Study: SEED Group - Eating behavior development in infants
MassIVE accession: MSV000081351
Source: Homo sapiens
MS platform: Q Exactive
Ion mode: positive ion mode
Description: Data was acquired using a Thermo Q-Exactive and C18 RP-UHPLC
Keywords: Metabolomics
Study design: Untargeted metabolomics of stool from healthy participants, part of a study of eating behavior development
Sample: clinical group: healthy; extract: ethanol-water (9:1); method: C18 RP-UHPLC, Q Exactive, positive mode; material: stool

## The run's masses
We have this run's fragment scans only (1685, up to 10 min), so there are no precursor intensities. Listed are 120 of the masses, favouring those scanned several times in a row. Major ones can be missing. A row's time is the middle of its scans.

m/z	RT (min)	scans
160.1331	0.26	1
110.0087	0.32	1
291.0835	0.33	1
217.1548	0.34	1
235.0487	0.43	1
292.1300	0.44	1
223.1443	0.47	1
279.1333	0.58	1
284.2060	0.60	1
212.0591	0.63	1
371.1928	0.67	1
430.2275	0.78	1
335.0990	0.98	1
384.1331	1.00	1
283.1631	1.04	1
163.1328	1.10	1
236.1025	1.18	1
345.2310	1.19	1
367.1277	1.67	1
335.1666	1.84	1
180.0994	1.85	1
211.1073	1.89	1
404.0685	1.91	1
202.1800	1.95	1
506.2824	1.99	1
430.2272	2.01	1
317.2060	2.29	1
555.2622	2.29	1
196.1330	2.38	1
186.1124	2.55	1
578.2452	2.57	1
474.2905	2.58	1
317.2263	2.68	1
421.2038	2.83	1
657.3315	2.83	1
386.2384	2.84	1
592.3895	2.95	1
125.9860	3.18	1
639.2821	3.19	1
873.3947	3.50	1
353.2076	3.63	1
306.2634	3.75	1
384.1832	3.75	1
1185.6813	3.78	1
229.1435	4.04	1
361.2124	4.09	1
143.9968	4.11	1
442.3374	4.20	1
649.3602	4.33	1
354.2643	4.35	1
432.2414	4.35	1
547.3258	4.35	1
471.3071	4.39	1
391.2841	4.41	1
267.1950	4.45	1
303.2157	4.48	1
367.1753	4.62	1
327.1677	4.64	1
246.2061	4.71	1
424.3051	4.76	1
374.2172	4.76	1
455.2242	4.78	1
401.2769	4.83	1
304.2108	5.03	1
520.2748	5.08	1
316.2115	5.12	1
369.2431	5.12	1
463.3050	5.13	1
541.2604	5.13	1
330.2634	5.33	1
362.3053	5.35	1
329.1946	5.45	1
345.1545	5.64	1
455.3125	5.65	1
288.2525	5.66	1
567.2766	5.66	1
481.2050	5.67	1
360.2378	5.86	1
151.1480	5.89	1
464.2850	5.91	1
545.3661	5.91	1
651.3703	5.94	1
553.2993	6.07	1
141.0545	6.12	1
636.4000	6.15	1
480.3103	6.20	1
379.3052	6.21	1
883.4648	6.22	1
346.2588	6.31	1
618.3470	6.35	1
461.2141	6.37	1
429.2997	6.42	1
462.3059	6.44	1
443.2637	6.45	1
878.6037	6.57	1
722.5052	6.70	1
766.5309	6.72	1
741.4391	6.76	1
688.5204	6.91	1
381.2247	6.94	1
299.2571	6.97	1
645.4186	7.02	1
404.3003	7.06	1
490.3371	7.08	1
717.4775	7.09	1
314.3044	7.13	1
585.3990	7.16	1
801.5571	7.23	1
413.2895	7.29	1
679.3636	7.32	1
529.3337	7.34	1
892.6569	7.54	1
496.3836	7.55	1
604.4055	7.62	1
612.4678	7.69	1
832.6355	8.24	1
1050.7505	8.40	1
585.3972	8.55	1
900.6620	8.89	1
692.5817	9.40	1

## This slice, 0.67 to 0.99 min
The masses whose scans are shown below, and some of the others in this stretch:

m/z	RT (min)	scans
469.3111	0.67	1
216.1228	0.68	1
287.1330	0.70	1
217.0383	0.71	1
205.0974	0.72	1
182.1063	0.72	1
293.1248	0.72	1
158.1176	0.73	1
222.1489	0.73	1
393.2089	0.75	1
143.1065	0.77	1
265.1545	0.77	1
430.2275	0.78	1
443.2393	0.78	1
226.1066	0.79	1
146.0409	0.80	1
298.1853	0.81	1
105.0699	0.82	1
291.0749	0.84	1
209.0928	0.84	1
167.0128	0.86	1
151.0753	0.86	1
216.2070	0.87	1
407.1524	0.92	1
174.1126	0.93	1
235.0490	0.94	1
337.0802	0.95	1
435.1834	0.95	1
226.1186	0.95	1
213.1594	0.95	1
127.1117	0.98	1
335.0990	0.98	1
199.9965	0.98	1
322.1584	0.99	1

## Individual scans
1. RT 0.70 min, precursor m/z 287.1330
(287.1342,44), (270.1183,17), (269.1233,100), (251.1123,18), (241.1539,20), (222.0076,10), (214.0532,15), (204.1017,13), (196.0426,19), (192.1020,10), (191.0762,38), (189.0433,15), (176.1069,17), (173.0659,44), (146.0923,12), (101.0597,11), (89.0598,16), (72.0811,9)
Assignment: Losses from the precursor: H2O to 269.1233, 2 H2O to 251.1123. Low-mass fragments fit 146.0923 C5H12N3O2+, 101.0597 C5H9O2+, 89.0598 C4H9O2+, 72.0811 C4H10N+. No confident formula. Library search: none.

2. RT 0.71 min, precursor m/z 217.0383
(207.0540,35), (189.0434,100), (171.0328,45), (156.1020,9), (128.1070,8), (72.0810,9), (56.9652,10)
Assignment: Losses from the precursor: CO to 189.0434, CH2O2 to 171.0328. No confident formula. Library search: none.

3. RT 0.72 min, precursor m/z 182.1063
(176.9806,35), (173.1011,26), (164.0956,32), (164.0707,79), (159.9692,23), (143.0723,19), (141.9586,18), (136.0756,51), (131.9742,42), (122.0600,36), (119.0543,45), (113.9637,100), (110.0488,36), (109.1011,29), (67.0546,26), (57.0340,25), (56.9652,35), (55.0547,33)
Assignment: Losses from the precursor: H2O to 164.0956. Low-mass fragments fit 109.1011 C8H13+. No confident formula. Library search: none.

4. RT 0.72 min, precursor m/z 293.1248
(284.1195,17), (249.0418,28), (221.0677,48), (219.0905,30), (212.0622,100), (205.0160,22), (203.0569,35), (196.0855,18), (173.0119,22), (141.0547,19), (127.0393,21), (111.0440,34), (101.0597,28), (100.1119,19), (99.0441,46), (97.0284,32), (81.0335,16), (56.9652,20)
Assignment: Low-mass fragments fit 141.0547 C7H9O3+, 127.0393 C6H7O3+, 100.1119 C6H14N+, 99.0441 C5H7O2+, 97.0284 C5H5O2+. No confident formula. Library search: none.

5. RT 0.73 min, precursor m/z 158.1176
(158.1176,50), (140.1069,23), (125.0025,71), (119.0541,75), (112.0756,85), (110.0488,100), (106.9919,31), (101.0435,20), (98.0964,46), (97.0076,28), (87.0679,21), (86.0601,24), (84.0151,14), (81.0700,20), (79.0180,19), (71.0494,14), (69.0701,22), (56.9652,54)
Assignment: Losses from the precursor: H2O to 140.1069, C2H6O to 112.0756, C2H4O2 to 98.0964. Ion formula C8H16NO2+; adduct and structure open. Much of the strong signal is not assigned to this ion.

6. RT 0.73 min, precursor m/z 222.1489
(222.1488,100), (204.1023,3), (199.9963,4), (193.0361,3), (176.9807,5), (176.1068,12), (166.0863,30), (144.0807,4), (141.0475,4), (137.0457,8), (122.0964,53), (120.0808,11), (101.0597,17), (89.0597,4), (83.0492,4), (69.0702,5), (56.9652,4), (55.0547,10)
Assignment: Ion formula C13H20NO2+; adduct and structure open.

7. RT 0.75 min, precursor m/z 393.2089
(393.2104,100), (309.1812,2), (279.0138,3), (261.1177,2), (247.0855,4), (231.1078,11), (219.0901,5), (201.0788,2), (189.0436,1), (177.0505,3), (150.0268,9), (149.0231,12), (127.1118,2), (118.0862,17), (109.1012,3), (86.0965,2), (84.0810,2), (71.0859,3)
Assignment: Low-mass fragments fit 127.1118 C8H15O+, 118.0862 C5H12NO2+, 109.1012 C8H13+, 86.0965 C5H12N+, 71.0859 C5H11+. No confident formula. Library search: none.

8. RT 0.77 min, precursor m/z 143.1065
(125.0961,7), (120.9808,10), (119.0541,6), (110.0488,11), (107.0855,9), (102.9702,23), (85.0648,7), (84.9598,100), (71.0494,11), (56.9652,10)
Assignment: Best ion formula, uncertain: C8H15O2+. Much of the strong signal is not assigned to this ion.

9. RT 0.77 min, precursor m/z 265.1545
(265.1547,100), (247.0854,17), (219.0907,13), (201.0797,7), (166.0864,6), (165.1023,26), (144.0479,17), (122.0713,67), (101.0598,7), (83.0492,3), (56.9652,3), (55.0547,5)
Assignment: Best ion formula, uncertain: C14H21N2O3+. This scan alone may not settle the call.

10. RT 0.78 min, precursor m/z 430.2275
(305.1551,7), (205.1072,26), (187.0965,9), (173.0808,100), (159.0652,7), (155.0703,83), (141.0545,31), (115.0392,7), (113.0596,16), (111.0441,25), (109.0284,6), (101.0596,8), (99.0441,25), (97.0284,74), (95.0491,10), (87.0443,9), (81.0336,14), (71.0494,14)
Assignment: Likely formula C17H32O11 ([M+NH4]+, ion C17H36NO11+). Class: Organooxygen compounds.

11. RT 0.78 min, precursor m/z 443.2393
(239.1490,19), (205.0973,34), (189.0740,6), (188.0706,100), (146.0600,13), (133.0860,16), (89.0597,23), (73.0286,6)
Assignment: Low-mass fragments fit 133.0860 C6H13O3+, 89.0597 C4H9O2+, 73.0286 C3H5O2+. Ranked ion formulas (unconfirmed): C21H35N2O8+ 0.18. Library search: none.

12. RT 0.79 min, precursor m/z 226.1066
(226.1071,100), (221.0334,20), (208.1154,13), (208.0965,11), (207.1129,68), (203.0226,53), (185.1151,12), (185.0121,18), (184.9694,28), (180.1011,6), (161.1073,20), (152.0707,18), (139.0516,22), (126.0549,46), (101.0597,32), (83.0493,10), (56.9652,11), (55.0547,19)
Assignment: Losses from the precursor: H2O to 208.0965. Best ion formula, uncertain: C11H16NO4+. This scan alone may not settle the call.

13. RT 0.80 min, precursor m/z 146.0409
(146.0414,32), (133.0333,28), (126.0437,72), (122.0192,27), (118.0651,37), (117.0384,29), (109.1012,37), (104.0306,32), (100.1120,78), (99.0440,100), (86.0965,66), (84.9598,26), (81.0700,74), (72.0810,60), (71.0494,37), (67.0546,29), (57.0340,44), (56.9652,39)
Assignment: Losses from the precursor: C2H2O to 104.0306. Low-mass fragments fit 81.0700 C6H9+, 71.0494 C4H7O+, 67.0546 C5H7+. No confident formula. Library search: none.

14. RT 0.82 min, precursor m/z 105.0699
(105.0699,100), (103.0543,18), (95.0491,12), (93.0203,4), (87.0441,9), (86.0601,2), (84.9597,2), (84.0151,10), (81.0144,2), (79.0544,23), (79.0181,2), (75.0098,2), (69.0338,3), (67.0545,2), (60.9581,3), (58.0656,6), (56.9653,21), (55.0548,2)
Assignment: Ion formula C8H9+; adduct and structure open.

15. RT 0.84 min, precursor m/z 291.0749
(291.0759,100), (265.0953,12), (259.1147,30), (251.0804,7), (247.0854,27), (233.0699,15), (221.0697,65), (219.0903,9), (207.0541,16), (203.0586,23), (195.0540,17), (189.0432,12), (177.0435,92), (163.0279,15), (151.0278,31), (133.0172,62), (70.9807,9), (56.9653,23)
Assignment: Reads as calcium adduct ion (CaC10H19O7+).

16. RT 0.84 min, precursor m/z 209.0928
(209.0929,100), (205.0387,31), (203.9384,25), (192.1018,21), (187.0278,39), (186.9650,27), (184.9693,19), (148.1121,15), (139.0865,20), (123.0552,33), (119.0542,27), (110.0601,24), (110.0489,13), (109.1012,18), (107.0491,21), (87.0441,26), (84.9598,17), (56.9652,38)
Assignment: Best ion formula, uncertain: C10H13N2O3+. This scan alone may not settle the call.

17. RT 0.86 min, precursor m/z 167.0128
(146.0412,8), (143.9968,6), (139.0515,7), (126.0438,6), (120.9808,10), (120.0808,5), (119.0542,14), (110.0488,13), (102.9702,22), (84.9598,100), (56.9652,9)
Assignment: Reads as calcium adduct ion (CaC5H7N2O2+). This scan alone may not settle the call.

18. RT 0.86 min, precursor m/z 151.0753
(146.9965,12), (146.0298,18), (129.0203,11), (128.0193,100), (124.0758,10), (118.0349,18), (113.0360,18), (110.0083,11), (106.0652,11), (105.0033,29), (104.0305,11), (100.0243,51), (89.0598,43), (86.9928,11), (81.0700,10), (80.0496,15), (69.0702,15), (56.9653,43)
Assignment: Likely formula C9H10O2 ([M+H]+, ion C9H11O2+). Much of the strong signal is not assigned to this ion.

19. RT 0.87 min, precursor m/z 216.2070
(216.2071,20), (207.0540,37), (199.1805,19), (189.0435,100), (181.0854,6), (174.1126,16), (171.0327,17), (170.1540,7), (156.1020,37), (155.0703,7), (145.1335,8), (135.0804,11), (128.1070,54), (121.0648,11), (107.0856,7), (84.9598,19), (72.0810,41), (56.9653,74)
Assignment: Losses from the precursor: NH3 to 199.1805. Ion formula C11H26N3O+; adduct and structure open. This scan alone may not settle the call. Much of the strong signal is not assigned to this ion.

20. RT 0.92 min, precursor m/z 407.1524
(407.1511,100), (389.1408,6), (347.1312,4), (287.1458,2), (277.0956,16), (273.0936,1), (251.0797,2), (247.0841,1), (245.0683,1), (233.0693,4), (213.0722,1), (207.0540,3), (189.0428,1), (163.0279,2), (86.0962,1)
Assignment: Losses from the precursor: H2O to 389.1408, C2H4O2 to 347.1312. No confident formula. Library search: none.

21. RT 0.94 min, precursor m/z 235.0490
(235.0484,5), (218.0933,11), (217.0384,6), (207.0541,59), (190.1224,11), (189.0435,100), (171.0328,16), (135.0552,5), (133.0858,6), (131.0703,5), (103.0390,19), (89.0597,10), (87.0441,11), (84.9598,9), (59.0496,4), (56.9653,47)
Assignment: Losses from the precursor: CO to 207.0541, CH2O2 to 189.0435, CH2O2 + H2O to 171.0328. Low-mass fragments fit 103.0390 C4H7O3+, 89.0597 C4H9O2+, 87.0441 C4H7O2+. No confident formula. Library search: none.

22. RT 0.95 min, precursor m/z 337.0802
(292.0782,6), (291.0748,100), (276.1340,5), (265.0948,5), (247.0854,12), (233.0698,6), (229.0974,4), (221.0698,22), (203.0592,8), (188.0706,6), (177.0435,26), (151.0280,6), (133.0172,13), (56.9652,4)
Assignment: Reads as metal adduct ion.

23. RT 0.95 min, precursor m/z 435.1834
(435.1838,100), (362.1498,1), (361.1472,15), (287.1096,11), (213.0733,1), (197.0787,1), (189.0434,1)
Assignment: Likely formula C17H32O11 ([M+Na]+, ion C17H32NaO11+).

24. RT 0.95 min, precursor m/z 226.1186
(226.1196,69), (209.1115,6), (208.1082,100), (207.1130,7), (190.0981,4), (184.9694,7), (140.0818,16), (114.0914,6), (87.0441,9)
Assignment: Likely formula C10H15N3O3 ([M+H]+, ion C10H16N3O3+).
Possible structures for C10H15N3O3 [M+H]+ (probability): O=C(O)CCCn1nc2n(c1=O)CCCC2, p=0.07 | 4-[(4-methoxy-6-methylpyrimidin-2-yl)amino]butanoic acid, COc1cc(C)nc(NCCCC(=O)O)n1, p=0.07 | other, p=0.86

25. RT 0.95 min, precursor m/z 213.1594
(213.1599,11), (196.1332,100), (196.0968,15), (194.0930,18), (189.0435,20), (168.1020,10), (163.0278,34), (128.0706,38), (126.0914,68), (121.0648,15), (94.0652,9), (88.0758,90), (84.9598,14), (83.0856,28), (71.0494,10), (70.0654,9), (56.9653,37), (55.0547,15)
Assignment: Losses from the precursor: NH3 to 196.1332, C2H7N to 168.1020. Likely formula C11H20N2O2 ([M+H]+, ion C11H21N2O2+).

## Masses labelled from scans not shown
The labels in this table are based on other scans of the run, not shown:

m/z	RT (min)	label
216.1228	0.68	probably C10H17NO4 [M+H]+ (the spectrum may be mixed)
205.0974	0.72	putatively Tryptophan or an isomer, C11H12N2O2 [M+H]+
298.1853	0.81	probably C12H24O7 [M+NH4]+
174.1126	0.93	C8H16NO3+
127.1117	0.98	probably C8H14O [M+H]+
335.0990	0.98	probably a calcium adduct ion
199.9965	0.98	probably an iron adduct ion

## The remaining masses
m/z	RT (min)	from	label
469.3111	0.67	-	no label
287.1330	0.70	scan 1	no label
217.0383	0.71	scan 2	no label
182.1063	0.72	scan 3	no label
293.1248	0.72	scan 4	no label
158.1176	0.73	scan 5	probably C8H16NO2+ (the spectrum may be mixed)
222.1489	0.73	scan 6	C13H20NO2+
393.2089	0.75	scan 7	no label
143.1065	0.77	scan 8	tentatively C8H15O2+ (the spectrum may be mixed)
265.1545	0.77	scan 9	tentatively C14H21N2O3+
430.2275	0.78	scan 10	probably C17H32O11 [M+NH4]+
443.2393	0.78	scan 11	no label
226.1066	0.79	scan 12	tentatively C11H16NO4+
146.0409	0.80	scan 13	no label
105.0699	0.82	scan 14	probably C8H9+
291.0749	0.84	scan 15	probably a calcium adduct ion
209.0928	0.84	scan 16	tentatively C10H13N2O3+
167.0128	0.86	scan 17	probably a calcium adduct ion
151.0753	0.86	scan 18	probably C9H10O2 [M+H]+ (the spectrum may be mixed)
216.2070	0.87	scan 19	probably C11H26N3O+ (the spectrum may be mixed)
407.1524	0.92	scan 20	no label
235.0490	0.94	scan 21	no label
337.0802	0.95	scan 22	probably a metal adduct ion
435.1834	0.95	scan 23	probably C17H32O11 [M+Na]+
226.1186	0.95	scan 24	probably C10H15N3O3 [M+H]+
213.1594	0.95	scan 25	probably C11H20N2O2 [M+H]+
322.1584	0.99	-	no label